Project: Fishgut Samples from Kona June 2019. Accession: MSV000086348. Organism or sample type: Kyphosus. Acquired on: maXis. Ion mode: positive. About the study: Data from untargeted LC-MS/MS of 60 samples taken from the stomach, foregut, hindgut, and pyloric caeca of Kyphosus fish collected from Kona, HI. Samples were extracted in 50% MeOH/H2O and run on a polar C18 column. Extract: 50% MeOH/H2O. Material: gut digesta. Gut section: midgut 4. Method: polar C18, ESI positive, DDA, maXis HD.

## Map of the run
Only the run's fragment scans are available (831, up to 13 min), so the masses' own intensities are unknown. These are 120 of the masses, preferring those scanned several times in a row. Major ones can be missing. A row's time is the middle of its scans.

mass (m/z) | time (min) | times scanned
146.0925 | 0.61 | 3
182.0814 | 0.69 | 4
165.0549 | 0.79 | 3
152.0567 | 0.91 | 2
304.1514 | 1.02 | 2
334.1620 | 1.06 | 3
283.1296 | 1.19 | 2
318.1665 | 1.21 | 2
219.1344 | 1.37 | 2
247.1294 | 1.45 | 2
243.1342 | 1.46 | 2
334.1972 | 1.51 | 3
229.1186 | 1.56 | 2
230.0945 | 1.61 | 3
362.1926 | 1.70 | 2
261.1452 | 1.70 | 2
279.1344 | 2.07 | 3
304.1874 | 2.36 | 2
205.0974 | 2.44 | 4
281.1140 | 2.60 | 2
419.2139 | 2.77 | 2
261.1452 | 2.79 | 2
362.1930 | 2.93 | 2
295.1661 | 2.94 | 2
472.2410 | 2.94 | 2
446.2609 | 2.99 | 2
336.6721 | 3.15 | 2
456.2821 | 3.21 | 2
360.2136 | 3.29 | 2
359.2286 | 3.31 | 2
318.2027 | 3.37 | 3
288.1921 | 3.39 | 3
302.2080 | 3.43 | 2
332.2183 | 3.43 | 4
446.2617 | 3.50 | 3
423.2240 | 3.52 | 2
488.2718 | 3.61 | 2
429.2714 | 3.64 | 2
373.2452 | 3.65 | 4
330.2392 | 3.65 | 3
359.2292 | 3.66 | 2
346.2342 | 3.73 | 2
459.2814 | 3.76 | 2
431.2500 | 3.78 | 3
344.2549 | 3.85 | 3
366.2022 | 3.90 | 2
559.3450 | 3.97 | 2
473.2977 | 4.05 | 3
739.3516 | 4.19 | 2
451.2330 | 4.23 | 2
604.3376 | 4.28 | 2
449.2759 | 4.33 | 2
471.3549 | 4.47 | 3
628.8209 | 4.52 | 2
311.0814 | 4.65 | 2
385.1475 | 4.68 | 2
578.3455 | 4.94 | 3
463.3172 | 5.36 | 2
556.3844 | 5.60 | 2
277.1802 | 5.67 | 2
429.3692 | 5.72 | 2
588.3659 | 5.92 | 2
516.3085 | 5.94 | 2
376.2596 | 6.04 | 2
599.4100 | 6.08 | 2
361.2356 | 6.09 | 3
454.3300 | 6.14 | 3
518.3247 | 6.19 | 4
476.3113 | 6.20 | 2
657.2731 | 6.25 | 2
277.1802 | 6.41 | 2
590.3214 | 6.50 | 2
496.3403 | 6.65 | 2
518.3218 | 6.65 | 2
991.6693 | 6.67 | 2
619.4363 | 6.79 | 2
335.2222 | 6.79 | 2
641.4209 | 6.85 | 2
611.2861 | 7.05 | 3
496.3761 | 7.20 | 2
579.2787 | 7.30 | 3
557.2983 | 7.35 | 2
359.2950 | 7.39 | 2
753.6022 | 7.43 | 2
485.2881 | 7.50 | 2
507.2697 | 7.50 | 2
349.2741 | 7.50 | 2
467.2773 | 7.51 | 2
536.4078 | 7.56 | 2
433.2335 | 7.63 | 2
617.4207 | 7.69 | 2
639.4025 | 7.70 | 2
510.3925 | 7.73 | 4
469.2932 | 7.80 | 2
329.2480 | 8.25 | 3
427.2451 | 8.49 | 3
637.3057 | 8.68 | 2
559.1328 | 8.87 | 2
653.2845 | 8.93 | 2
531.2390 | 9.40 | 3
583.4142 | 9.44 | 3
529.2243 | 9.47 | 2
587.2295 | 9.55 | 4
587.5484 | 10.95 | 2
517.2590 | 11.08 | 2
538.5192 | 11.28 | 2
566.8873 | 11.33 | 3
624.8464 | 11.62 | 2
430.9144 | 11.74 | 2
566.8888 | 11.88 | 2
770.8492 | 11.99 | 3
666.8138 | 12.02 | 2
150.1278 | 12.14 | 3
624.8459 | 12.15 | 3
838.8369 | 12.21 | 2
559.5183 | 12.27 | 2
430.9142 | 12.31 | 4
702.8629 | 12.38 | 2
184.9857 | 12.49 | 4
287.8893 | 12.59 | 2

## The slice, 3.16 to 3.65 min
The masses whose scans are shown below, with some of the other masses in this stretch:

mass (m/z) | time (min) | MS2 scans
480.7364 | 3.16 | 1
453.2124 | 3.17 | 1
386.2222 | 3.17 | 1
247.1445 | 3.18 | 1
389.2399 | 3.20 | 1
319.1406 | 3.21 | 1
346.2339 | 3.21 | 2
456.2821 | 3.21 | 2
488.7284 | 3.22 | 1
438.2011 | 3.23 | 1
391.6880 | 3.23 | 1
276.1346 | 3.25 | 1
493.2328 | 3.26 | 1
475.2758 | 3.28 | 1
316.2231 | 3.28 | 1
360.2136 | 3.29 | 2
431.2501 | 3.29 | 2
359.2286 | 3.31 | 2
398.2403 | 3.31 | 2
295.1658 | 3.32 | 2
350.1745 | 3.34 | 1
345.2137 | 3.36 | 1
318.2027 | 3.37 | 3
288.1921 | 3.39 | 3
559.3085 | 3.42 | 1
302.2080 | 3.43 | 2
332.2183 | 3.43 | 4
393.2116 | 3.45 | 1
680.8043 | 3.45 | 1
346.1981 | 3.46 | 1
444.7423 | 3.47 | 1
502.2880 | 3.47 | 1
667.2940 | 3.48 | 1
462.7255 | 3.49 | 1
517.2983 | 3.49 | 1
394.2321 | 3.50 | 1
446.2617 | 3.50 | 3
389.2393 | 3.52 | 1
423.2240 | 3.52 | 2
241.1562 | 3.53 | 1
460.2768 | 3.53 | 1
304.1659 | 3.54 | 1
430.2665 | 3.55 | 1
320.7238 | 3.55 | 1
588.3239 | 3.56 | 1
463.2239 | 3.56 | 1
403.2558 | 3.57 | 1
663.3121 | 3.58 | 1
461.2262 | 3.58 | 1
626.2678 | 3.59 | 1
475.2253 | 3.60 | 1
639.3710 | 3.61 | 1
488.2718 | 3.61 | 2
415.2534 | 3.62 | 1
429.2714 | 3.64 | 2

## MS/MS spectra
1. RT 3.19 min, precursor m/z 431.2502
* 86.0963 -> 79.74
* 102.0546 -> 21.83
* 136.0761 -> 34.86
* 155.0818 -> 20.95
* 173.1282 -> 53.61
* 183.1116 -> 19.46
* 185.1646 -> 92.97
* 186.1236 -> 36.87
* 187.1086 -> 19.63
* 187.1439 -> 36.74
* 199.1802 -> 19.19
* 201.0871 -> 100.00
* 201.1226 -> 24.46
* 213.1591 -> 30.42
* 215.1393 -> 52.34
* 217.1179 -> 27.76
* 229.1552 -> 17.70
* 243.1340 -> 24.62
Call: Likely formula C19H34N4O7 ([M+H]+, ion C19H35N4O7+). A better scan would help confirm this. (p = 0.83).
Peaks: 243.1340: C11H19N2O4+; 229.1552: C11H21N2O3+; 217.1179: C9H17N2O4+; 215.1393: C10H19N2O3+; 213.1591: C11H21N2O2+; 201.1226: C9H17N2O3+; 201.0871: C8H13N2O4+; 199.1802: C11H23N2O+; 187.1439: C9H19N2O2+; 187.1086: C8H15N2O3+; 186.1236: C8H16N3O2+; 185.1646: C10H21N2O+; 173.1282: C8H17N2O2+; 155.0818: C7H11N2O2+; 136.0761: C8H10NO+; 102.0546: C4H8NO2+; 86.0963: C5H12N+

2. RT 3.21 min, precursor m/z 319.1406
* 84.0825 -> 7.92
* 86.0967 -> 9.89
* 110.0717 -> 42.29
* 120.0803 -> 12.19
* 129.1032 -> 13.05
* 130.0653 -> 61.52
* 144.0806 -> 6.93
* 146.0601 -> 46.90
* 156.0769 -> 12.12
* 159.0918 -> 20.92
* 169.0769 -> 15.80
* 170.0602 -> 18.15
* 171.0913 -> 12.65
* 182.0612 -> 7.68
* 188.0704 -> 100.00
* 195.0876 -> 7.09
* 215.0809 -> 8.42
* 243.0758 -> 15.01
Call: [M+H]+ of C15H18N4O4; probably Asn-Trp, NC(=O)CC(N)C(=O)NC(Cc1c[nH]c2ccccc12)C(=O)O or a near isomer. (p = 0.73). Likely class: Carboxylic acids and derivatives.
Peaks: 243.0758: C13H11N2O3+ (loss of C2H8N2O); 215.0809: C12H11N2O2+; 195.0876: C8H11N4O2+; 188.0704: C11H10NO2+; 171.0913: C11H11N2+; 170.0602: C11H8NO+; 169.0769: C11H9N2+; 159.0918: C10H11N2+; 156.0769: C6H10N3O2+; 146.0601: C9H8NO+; 144.0806: C10H10N+; 130.0653: C9H8N+; 129.1032: C6H13N2O+; 110.0717: C5H8N3+; 86.0967: C5H12N+

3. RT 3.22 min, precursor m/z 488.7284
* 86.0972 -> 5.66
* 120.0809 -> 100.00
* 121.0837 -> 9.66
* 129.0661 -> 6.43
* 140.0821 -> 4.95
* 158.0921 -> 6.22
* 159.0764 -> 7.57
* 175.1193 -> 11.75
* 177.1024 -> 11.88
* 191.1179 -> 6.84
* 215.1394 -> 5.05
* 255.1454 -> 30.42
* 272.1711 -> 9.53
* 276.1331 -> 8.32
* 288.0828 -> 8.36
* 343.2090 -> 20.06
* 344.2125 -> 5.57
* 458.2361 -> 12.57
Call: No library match. No formula scored well. Small ions: 159.0764 C6H11N2O3+, 158.0921 C6H12N3O2+, 129.0661 C5H9N2O2+.

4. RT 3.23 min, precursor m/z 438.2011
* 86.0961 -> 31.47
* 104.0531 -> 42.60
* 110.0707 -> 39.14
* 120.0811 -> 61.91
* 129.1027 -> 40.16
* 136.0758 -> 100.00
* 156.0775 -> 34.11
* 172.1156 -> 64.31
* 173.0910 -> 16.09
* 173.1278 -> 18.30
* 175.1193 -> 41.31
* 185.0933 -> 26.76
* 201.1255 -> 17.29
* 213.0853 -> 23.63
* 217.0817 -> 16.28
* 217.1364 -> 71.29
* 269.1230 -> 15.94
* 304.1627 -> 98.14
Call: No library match. No formula scored well. Small ions: 136.0758 C8H10NO+, 129.1027 C6H13N2O+, 110.0707 C5H8N3+, 86.0961 C5H12N+. Commonly read as 136.0758 (tyrosine immonium), 110.0707 (histidine immonium), 86.0961 (leucine or isoleucine immonium), though other structures fit.

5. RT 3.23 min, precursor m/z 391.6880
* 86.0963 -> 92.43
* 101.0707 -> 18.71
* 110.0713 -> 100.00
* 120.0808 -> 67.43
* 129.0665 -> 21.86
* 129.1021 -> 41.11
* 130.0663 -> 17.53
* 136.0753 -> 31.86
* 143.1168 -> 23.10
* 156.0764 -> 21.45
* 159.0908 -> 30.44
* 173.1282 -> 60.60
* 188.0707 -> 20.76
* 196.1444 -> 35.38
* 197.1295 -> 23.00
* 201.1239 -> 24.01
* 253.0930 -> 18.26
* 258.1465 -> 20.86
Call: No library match. No formula scored well. Small ions: 156.0764 C6H10N3O2+, 129.1021 C6H13N2O+, 129.0665 C5H9N2O2+, 110.0713 C5H8N3+, 101.0707 C4H9N2O+, 86.0963 C5H12N+. Commonly read as 110.0713 (histidine immonium), 86.0963 (leucine or isoleucine immonium), though other structures fit.

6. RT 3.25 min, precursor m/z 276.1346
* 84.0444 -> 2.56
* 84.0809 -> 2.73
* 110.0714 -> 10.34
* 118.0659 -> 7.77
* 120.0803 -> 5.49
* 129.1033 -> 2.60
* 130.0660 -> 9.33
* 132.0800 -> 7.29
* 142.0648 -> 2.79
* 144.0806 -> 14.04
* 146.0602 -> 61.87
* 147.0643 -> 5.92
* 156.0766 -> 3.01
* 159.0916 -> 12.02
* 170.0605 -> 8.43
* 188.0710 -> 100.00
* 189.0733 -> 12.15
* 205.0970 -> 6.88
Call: [M+H]+ of C14H17N3O3; probably Alanyl-tryptophan, CC(N)C(=O)NC(Cc1c[nH]c2ccccc12)C(=O)O or a near isomer. (p = 0.71). Likely class: Carboxylic acids and derivatives.
Peaks: 205.0970: C11H13N2O2+ (loss of C3H5NO); 188.0710: C11H10NO2+ (loss of C3H8N2O); 170.0605: C11H8NO+; 159.0916: C10H11N2+; 146.0602: C9H8NO+; 144.0806: C10H10N+; 132.0800: C9H10N+; 130.0660: C9H8N+; 118.0659: C8H8N+; 110.0714: C5H8N3+

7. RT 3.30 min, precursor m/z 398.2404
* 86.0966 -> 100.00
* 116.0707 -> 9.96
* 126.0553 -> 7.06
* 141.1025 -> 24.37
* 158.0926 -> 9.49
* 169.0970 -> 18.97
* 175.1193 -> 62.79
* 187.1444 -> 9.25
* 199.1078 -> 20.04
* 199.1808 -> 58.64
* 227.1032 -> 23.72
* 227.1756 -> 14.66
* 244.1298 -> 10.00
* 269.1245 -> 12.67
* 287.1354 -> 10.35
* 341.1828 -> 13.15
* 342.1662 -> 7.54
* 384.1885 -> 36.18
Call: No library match. Tentative formulas, best first: C18H32N5O5+, score 0.26. Small ions: 169.0970 C8H13N2O2+, 158.0926 C6H12N3O2+, 141.1025 C7H13N2O+, 126.0553 C6H8NO2+, 116.0707 C5H10NO2+, 86.0966 C5H12N+. Commonly read as 86.0966 (leucine or isoleucine immonium), though other structures fit.

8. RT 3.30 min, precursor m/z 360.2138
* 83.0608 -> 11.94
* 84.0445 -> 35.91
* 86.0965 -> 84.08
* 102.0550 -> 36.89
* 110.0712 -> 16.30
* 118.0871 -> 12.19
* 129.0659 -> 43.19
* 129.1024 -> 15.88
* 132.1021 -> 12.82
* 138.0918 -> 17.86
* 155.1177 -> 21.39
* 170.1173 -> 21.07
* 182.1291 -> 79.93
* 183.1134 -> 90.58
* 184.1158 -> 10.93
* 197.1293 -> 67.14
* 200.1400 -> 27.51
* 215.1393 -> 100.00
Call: [M+H]+ of C16H29N3O6; a weak lead is Glu-Val-Leu, CC(C)CC(NC(=O)C(NC(=O)C(N)CCC(=O)O)C(C)C)C(=O)O or something close to it. (p = 0.51).
Peaks: 215.1393: C10H19N2O3+; 200.1400: C9H18N3O2+; 197.1293: C10H17N2O2+; 183.1134: C9H15N2O2+; 182.1291: C9H16N3O+; 170.1173: C9H16NO2+; 155.1177: C8H15N2O+; 138.0918: C8H12NO+; 132.1021: C6H14NO2+; 129.1024: C6H13N2O+; 129.0659: C5H9N2O2+; 118.0871: C5H12NO2+; 110.0712: C5H8N3+; 102.0550: C4H8NO2+; 86.0965: C5H12N+; 84.0445: C4H6NO+; 83.0608: C4H7N2+
Chance of each structure for C16H29N3O6 [M+H]+: Glu-Val-Leu, CC(C)CC(NC(=O)C(NC(=O)C(N)CCC(=O)O)C(C)C)C(=O)O: 11%; Glu-Leu-Val, CC(C)CC(NC(=O)C(N)CCC(=O)O)C(=O)NC(C(=O)O)C(C)C: 9%; Glu-Val-Ile, CCC(C)C(NC(=O)C(NC(=O)C(N)CCC(=O)O)C(C)C)C(=O)O: 4%; Glu-Ile-Val, CCC(C)C(NC(=O)C(N)CCC(=O)O)C(=O)NC(C(=O)O)C(C)C: 4%; other: 72%

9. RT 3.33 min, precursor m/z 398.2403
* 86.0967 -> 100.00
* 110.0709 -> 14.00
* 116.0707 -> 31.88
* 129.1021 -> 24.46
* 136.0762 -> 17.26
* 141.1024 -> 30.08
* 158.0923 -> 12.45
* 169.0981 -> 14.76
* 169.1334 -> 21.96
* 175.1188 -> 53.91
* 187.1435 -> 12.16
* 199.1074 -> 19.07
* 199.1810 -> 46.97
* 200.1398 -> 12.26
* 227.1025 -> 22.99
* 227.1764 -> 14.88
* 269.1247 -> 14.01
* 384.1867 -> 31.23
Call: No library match. Tentative formulas, best first: C18H32N5O5+, score 0.26. Small ions: 169.1334 C9H17N2O+, 158.0923 C6H12N3O2+, 141.1024 C7H13N2O+, 136.0762 C8H10NO+, 129.1021 C6H13N2O+, 116.0707 C5H10NO2+, 110.0709 C5H8N3+, 86.0967 C5H12N+. Commonly read as 136.0762 (tyrosine immonium), 86.0967 (leucine or isoleucine immonium), though other structures fit.

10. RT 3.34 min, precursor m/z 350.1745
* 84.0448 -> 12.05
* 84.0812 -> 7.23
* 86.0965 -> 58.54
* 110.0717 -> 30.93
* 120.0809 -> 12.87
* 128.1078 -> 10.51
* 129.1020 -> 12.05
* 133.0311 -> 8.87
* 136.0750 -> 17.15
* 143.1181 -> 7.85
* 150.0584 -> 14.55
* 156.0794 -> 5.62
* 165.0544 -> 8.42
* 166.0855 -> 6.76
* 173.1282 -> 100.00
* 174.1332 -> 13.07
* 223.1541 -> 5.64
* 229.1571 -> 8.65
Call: Likely formula C14H27N3O5S ([M+H]+, ion C14H28N3O5S+). (p = 0.97). Likely class: Carboxylic acids and derivatives.
Peaks: 223.1541: C10H23O5+; 173.1282: C8H17N2O2+; 166.0855: C9H12NO2+; 165.0544: C9H9O3+; 150.0584: C5H12NO2S+; 143.1181: C7H15N2O+; 136.0750: C8H10NO+; 133.0311: C5H9O2S+; 129.1020: C6H13N2O+; 128.1078: C7H14NO+; 110.0717: C5H8N3+; 86.0965: C5H12N+; 84.0812: C5H10N+; 84.0448: C4H6NO+
Chance of each structure for C14H27N3O5S [M+H]+: Ser-Leu-Met, CSCCC(NC(=O)C(CC(C)C)NC(=O)C(N)CO)C(=O)O: 6%; Ser-Ile-Met, CCC(C)C(NC(=O)C(N)CO)C(=O)NC(CCSC)C(=O)O: 5%; other: 89%

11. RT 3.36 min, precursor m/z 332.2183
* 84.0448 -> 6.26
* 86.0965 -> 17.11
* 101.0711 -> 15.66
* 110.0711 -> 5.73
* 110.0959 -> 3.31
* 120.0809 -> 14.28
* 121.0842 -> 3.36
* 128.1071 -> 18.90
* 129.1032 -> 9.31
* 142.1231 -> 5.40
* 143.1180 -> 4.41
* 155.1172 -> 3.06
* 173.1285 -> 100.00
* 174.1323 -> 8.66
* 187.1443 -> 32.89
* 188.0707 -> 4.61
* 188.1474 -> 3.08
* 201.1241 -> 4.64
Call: Likely formula C15H29N3O5 ([M+H]+, ion C15H30N3O5+). (p = 0.98). Likely class: Carboxylic acids and derivatives.
Peaks: 201.1241: C9H17N2O3+; 187.1443: C9H19N2O2+; 173.1285: C8H17N2O2+; 143.1180: C7H15N2O+; 142.1231: C8H16NO+; 129.1032: C6H13N2O+; 128.1071: C7H14NO+; 110.0711: C5H8N3+; 101.0711: C4H9N2O+; 86.0965: C5H12N+; 84.0448: C4H6NO+
Chance of each structure for C15H29N3O5 [M+H]+: Thr-Val-Ile, CCC(C)C(NC(=O)C(NC(=O)C(N)C(C)O)C(C)C)C(=O)O: 19%; Thr-Val-Leu, CC(C)CC(NC(=O)C(NC(=O)C(N)C(C)O)C(C)C)C(=O)O: 17%; other: 64%

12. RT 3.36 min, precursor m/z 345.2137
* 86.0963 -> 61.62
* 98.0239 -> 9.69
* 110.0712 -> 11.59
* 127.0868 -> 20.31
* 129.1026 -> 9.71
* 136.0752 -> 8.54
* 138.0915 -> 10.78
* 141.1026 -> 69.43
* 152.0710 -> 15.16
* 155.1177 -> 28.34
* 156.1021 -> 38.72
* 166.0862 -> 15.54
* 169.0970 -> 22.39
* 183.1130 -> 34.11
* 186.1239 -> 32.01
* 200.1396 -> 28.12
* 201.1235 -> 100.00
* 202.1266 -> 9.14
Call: Likely formula C15H28N4O5 ([M+H]+, ion C15H29N4O5+). (p = 0.98).
Peaks: 201.1235: C9H17N2O3+; 200.1396: C9H18N3O2+; 186.1239: C8H16N3O2+; 183.1130: C9H15N2O2+; 169.0970: C8H13N2O2+; 166.0862: C9H12NO2+; 156.1021: C8H14NO2+; 155.1177: C8H15N2O+; 152.0710: C8H10NO2+; 141.1026: C7H13N2O+; 138.0915: C8H12NO+; 136.0752: C8H10NO+; 129.1026: C6H13N2O+; 127.0868: C6H11N2O+; 110.0712: C5H8N3+; 98.0239: C4H4NO2+; 86.0963: C5H12N+
Chance of each structure for C15H28N4O5 [M+H]+: Asn-Leu-Val, CC(C)CC(NC(=O)C(N)CC(N)=O)C(=O)NC(C(=O)O)C(C)C: 7%; Asn-Val-Leu, CC(C)CC(NC(=O)C(NC(=O)C(N)CC(N)=O)C(C)C)C(=O)O: 5%; Leu-Asn-Val, CC(C)CC(N)C(=O)NC(CC(N)=O)C(=O)NC(C(=O)O)C(C)C: 4%; other: 84%

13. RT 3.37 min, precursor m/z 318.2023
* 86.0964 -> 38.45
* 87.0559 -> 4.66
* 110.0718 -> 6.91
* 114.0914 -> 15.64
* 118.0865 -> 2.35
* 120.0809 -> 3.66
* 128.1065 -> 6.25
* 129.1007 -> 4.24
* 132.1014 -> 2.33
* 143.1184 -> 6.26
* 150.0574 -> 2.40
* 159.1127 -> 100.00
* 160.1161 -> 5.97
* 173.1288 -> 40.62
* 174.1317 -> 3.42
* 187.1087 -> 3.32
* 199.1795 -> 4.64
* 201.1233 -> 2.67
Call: Likely formula C14H27N3O5 ([M+H]+, ion C14H28N3O5+). (p = 0.95). Likely class: Carboxylic acids and derivatives.
Peaks: 173.1288: C8H17N2O2+; 159.1127: C7H15N2O2+; 143.1184: C7H15N2O+; 128.1065: C7H14NO+; 114.0914: C6H12NO+; 110.0718: C5H8N3+; 87.0559: C3H7N2O+; 86.0964: C5H12N+
Chance of each structure for C14H27N3O5 [M+H]+: Ser-Val-Ile, CCC(C)C(NC(=O)C(NC(=O)C(N)CO)C(C)C)C(=O)O: 20%; Ser-Val-Leu, CC(C)CC(NC(=O)C(NC(=O)C(N)CO)C(C)C)C(=O)O: 15%; Ser-Leu-Val, CC(C)CC(NC(=O)C(N)CO)C(=O)NC(C(=O)O)C(C)C: 7%; other: 58%

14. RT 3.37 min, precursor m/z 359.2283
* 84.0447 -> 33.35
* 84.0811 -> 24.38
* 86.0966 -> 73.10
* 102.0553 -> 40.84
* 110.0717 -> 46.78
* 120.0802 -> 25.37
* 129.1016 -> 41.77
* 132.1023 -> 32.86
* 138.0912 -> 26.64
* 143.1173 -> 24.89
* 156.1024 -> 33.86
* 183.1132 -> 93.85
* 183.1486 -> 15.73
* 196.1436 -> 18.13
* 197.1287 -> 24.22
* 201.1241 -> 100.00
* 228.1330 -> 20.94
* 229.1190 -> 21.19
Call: Likely formula C16H30N4O5 ([M+H]+, ion C16H31N4O5+). (p = 0.72).
Peaks: 229.1190: C10H17N2O4+; 201.1241: C9H17N2O3+; 197.1287: C10H17N2O2+; 196.1436: C10H18N3O+; 183.1486: C10H19N2O+; 183.1132: C9H15N2O2+; 156.1024: C8H14NO2+; 143.1173: C7H15N2O+; 138.0912: C8H12NO+; 132.1023: C6H14NO2+; 129.1016: C6H13N2O+; 110.0717: C5H8N3+; 102.0553: C4H8NO2+; 86.0966: C5H12N+; 84.0811: C5H10N+; 84.0447: C4H6NO+

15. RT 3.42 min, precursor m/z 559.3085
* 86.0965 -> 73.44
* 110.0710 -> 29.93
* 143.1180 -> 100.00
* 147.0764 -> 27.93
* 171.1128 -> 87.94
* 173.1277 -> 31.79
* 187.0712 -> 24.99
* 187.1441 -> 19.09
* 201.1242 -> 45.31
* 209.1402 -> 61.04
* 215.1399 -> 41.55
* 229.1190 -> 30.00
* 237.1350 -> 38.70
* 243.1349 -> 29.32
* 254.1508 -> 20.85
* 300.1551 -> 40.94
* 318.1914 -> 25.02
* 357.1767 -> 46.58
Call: Ion formula probably C24H43N6O9+. The call may need more than this one scan. (p = 0.63).
Peaks: 357.1767: C15H25N4O6+; 300.1551: C13H22N3O5+; 254.1508: C12H20N3O3+; 237.1350: C11H17N4O2+; 215.1399: C10H19N2O3+; 209.1402: C10H17N4O+; 201.1242: C9H17N2O3+; 187.1441: C9H19N2O2+; 187.0712: C7H11N2O4+; 173.1277: C8H17N2O2+; 171.1128: C8H15N2O2+; 147.0764: C5H11N2O3+; 143.1180: C7H15N2O+; 110.0710: C5H8N3+; 86.0965: C5H12N+

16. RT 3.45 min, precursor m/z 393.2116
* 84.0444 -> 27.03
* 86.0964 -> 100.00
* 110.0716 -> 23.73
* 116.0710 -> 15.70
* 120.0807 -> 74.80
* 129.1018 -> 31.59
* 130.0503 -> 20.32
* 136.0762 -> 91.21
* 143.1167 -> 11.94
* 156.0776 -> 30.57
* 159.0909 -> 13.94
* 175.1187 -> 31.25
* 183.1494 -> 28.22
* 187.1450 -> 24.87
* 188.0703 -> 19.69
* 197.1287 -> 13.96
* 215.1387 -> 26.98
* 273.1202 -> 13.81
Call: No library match. No formula scored well. Small ions: 136.0762 C8H10NO+, 130.0503 C5H8NO3+, 116.0710 C5H10NO2+, 110.0716 C5H8N3+, 86.0964 C5H12N+, 84.0444 C4H6NO+. Commonly read as 136.0762 (tyrosine immonium), 110.0716 (histidine immonium), 86.0964 (leucine or isoleucine immonium), though other structures fit.

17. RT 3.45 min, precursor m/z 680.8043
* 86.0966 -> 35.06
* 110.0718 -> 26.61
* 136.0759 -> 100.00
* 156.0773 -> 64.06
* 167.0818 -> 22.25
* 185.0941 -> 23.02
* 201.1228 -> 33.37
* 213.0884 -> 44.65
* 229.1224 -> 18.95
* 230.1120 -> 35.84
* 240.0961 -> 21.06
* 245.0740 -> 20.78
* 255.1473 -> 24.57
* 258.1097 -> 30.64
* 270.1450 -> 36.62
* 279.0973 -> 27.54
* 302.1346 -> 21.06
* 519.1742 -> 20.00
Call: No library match. No formula scored well. Small ions: 167.0818 C8H11N2O2+, 136.0759 C8H10NO+, 86.0966 C5H12N+. Commonly read as 136.0759 (tyrosine immonium), 86.0966 (leucine or isoleucine immonium), though other structures fit.

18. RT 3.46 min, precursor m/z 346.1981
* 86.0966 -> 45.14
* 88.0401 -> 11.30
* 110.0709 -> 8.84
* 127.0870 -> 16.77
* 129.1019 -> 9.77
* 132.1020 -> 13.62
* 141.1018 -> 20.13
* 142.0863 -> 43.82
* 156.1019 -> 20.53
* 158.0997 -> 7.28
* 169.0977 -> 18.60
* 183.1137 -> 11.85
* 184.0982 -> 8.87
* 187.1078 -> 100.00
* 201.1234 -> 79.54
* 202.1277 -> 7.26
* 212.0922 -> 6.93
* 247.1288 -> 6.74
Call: [M+H]+ of C15H27N3O6; a weak lead is Leu-Asp-Val, CC(C)CC(N)C(=O)NC(CC(=O)O)C(=O)NC(C(=O)O)C(C)C or something close to it. (p = 0.51).
Peaks: 247.1288: C10H19N2O5+ (loss of C5H9NO); 212.0922: C10H14NO4+; 201.1234: C9H17N2O3+; 187.1078: C8H15N2O3+; 183.1137: C9H15N2O2+; 169.0977: C8H13N2O2+; 156.1019: C8H14NO2+; 142.0863: C7H12NO2+; 141.1018: C7H13N2O+; 132.1020: C6H14NO2+; 129.1019: C6H13N2O+; 127.0870: C6H11N2O+; 110.0709: C5H8N3+; 88.0401: C3H6NO2+; 86.0966: C5H12N+

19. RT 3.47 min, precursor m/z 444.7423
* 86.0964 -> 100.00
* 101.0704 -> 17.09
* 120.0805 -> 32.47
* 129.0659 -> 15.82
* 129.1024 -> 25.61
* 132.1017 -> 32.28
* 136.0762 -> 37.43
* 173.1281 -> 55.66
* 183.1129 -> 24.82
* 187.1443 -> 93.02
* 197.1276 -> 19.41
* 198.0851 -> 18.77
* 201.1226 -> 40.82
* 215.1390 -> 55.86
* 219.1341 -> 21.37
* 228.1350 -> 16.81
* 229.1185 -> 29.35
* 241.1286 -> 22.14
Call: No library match. No formula scored well. Small ions: 136.0762 C8H10NO+, 132.1017 C6H14NO2+, 129.1024 C6H13N2O+, 129.0659 C5H9N2O2+, 101.0704 C4H9N2O+, 86.0964 C5H12N+. Commonly read as 136.0762 (tyrosine immonium), 86.0964 (leucine or isoleucine immonium), though other structures fit.

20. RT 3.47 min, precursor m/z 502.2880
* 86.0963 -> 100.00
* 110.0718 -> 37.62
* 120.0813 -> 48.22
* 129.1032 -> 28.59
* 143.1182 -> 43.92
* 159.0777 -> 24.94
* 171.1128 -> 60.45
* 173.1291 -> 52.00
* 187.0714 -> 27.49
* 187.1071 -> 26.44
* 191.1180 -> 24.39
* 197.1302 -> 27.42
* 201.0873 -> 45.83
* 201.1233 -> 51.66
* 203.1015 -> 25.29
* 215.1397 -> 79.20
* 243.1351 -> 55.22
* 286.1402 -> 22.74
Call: Ion formula probably C22H40N5O8+. Another ion of the same compound would help confirm this. (p = 0.83).
Peaks: 286.1402: C12H20N3O5+; 215.1397: C10H19N2O3+; 201.1233: C9H17N2O3+; 201.0873: C8H13N2O4+; 191.1180: C11H15N2O+; 187.1071: C8H15N2O3+; 187.0714: C7H11N2O4+; 173.1291: C8H17N2O2+; 171.1128: C8H15N2O2+; 143.1182: C7H15N2O+; 129.1032: C6H13N2O+; 110.0718: C5H8N3+; 86.0963: C5H12N+

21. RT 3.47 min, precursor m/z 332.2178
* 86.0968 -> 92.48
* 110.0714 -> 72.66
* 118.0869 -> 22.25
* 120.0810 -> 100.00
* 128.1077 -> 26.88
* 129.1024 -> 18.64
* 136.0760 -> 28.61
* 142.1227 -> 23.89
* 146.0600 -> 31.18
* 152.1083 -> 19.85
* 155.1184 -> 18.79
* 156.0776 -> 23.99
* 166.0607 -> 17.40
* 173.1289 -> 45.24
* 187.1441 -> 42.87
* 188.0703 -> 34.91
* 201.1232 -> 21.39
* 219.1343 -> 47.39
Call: Ion formula probably C15H30N3O5+. (p = 0.53).
Peaks: 219.1343: C9H19N2O4+; 201.1232: C9H17N2O3+; 187.1441: C9H19N2O2+; 173.1289: C8H17N2O2+; 166.0607: C7H8N3O2+; 156.0776: C6H10N3O2+; 155.1184: C8H15N2O+; 146.0600: C9H8NO+; 142.1227: C8H16NO+; 136.0760: C8H10NO+; 129.1024: C6H13N2O+; 128.1077: C7H14NO+; 118.0869: C5H12NO2+; 110.0714: C5H8N3+; 86.0968: C5H12N+
Chance of each structure for C15H29N3O5 [M+H]+: Ser-Ile-Ile, CCC(C)C(NC(=O)C(NC(=O)C(N)CO)C(C)CC)C(=O)O: 8%; Ile-Ser-Ile, CCC(C)C(N)C(=O)NC(CO)C(=O)NC(C(=O)O)C(C)CC: 4%; Leu-Thr-Val, CC(C)CC(N)C(=O)NC(C(=O)NC(C(=O)O)C(C)C)C(C)O: 4%; CCC(C)C(N)C(=O)NC(CCO)C(=O)NC(C(=O)O)C(C)C (in silico): 4%; other: 80%

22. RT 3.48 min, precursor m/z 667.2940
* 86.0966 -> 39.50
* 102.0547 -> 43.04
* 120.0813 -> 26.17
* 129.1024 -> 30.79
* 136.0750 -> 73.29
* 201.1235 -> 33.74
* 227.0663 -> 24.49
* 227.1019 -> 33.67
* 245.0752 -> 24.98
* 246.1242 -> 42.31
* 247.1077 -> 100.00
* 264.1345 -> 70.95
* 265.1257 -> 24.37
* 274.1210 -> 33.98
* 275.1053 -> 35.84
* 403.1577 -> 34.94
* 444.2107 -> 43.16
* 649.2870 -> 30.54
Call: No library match. No formula scored well. Small ions: 129.1024 C6H13N2O+, 102.0547 C4H8NO2+, 86.0966 C5H12N+. Commonly read as 86.0966 (leucine or isoleucine immonium), though other structures fit.

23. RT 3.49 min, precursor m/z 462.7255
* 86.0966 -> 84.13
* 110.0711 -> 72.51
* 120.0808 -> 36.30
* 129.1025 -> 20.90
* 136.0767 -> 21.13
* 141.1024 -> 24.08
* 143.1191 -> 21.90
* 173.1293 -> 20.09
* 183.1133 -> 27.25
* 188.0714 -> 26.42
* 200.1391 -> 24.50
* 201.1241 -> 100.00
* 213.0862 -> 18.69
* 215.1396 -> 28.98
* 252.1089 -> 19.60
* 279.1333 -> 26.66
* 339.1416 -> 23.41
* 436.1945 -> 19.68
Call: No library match. No formula scored well. Small ions: 141.1024 C7H13N2O+, 129.1025 C6H13N2O+, 110.0711 C5H8N3+, 86.0966 C5H12N+. Commonly read as 110.0711 (histidine immonium), 86.0966 (leucine or isoleucine immonium), though other structures fit.

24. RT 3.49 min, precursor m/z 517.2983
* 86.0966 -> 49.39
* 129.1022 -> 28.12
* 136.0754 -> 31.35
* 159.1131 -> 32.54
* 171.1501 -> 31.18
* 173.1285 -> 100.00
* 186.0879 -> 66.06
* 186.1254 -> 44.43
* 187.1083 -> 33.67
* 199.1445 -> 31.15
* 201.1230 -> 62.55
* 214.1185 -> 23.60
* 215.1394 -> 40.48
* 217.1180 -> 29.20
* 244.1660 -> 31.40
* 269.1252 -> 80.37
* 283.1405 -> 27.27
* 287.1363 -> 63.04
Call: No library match. No formula scored well. Small ions: 173.1285 C8H17N2O2+, 159.1131 C7H15N2O2+, 136.0754 C8H10NO+, 129.1022 C6H13N2O+, 86.0966 C5H12N+. Commonly read as 136.0754 (tyrosine immonium), 86.0966 (leucine or isoleucine immonium), though other structures fit.

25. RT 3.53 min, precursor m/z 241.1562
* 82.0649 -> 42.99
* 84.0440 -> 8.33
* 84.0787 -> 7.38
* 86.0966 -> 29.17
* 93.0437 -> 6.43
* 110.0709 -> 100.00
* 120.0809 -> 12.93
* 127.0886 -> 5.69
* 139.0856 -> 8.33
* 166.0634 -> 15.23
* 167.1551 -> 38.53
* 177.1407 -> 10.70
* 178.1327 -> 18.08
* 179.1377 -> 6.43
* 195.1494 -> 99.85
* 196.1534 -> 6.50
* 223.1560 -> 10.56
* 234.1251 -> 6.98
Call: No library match. No formula scored well. Neutral losses: CH2O2 + H2O to 177.1407, C2H2O3 to 167.1551. Small ions: 86.0966 C5H12N+, 82.0649 C5H8N+. Commonly read as 86.0966 (leucine or isoleucine immonium), though other structures fit.

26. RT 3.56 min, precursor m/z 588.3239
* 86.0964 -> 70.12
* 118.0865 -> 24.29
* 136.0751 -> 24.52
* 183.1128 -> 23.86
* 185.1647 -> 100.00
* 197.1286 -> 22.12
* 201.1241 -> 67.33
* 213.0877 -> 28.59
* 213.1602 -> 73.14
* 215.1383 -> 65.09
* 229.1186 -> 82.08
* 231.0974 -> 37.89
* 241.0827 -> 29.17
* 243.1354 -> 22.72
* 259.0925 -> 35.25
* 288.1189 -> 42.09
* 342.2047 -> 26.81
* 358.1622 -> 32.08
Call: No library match. No formula scored well. Small ions: 118.0865 C5H12NO2+, 86.0964 C5H12N+. Commonly read as 86.0964 (leucine or isoleucine immonium), though other structures fit.

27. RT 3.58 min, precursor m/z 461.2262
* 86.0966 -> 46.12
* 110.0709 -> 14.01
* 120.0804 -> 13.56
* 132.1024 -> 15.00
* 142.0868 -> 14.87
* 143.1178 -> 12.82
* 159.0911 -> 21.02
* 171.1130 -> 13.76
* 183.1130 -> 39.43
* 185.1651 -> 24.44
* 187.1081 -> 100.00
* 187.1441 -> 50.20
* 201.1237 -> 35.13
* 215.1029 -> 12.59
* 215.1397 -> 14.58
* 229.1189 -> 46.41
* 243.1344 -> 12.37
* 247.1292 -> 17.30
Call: Likely formula C19H32N4O9 ([M+H]+, ion C19H33N4O9+). (p = 0.78).
Peaks: 247.1292: C10H19N2O5+; 243.1344: C11H19N2O4+; 229.1189: C10H17N2O4+; 215.1397: C10H19N2O3+; 215.1029: C9H15N2O4+; 201.1237: C9H17N2O3+; 187.1441: C9H19N2O2+; 187.1081: C8H15N2O3+; 185.1651: C10H21N2O+; 183.1130: C9H15N2O2+; 171.1130: C8H15N2O2+; 159.0911: C10H11N2+; 143.1178: C7H15N2O+; 142.0868: C7H12NO2+; 132.1024: C6H14NO2+; 110.0709: C5H8N3+; 86.0966: C5H12N+

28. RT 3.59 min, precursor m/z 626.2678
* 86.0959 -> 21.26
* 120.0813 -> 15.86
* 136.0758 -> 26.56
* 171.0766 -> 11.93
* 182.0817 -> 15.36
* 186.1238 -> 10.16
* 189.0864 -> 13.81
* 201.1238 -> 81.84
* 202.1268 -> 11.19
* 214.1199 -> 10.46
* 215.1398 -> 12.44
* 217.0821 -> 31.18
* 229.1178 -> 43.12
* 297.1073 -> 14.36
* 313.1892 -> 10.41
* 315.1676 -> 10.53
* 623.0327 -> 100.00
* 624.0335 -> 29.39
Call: The ion is C27H40N5O12+. (p = 0.99). Likely class: Polypeptides.
Peaks: 229.1178: C10H17N2O4+; 217.0821: C8H13N2O5+; 215.1398: C10H19N2O3+; 201.1238: C9H17N2O3+; 189.0864: C7H13N2O4+; 186.1238: C8H16N3O2+; 182.0817: C9H12NO3+; 171.0766: C7H11N2O3+; 136.0758: C8H10NO+; 86.0959: C5H12N+

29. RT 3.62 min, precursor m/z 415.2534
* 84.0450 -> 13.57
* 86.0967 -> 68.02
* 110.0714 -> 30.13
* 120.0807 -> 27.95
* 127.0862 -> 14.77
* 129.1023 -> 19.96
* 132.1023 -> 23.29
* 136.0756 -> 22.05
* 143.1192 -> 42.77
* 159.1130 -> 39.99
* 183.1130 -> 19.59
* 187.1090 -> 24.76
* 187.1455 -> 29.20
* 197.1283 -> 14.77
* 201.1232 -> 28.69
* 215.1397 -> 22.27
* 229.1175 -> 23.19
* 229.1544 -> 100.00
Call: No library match. No formula scored well. Small ions: 159.1130 C7H15N2O2+, 136.0756 C8H10NO+, 132.1023 C6H14NO2+, 129.1023 C6H13N2O+, 110.0714 C5H8N3+, 86.0967 C5H12N+, 84.0450 C4H6NO+. Commonly read as 136.0756 (tyrosine immonium), 110.0714 (histidine immonium), 86.0967 (leucine or isoleucine immonium), though other structures fit.

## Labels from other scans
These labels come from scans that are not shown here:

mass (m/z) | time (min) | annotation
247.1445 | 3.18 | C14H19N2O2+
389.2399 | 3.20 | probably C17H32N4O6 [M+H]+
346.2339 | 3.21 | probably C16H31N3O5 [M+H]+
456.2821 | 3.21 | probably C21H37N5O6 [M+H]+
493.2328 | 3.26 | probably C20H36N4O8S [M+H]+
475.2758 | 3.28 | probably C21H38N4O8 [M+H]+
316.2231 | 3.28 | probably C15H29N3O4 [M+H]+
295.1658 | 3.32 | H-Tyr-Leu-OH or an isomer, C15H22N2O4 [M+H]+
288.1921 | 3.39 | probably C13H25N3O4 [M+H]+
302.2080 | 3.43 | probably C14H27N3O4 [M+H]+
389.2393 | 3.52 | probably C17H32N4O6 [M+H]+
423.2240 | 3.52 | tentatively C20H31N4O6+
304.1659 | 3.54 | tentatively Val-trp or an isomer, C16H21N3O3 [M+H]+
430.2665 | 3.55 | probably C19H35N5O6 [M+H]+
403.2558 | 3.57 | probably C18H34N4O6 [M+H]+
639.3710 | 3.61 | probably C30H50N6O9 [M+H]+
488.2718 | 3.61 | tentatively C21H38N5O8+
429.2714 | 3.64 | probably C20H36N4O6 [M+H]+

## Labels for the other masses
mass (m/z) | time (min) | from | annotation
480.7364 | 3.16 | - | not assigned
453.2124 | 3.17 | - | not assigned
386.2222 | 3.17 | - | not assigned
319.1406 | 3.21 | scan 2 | likely Asn-Trp or an isomer, C15H18N4O4 [M+H]+
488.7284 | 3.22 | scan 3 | not assigned
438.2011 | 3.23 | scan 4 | not assigned
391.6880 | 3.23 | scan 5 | not assigned
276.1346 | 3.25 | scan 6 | likely Alanyl-tryptophan or an isomer, C14H17N3O3 [M+H]+
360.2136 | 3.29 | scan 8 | tentatively Glu-Val-Leu or an isomer, C16H29N3O6 [M+H]+
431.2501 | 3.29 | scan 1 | probably C19H34N4O7 [M+H]+
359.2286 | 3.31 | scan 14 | probably C16H30N4O5 [M+H]+
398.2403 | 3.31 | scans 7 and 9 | not assigned
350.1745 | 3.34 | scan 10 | probably C14H27N3O5S [M+H]+
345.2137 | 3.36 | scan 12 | probably C15H28N4O5 [M+H]+
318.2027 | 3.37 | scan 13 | probably C14H27N3O5 [M+H]+
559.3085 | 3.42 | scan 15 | tentatively C24H43N6O9+
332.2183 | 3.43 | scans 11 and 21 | probably C15H29N3O5 [M+H]+
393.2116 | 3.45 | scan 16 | not assigned
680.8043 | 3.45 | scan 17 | not assigned
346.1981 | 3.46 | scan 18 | tentatively Leu-Asp-Val or an isomer, C15H27N3O6 [M+H]+
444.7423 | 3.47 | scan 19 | not assigned
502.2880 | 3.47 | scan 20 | tentatively C22H40N5O8+
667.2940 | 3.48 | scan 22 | not assigned
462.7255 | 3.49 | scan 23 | not assigned
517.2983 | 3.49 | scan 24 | not assigned
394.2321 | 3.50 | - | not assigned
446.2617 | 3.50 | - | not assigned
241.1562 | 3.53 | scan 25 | not assigned
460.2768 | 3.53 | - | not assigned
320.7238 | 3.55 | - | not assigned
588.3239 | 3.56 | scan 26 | not assigned
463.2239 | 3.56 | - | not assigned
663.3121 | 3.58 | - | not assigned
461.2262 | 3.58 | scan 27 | probably C19H32N4O9 [M+H]+
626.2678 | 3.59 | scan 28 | C27H40N5O12+
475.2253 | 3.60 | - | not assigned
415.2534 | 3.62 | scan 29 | not assigned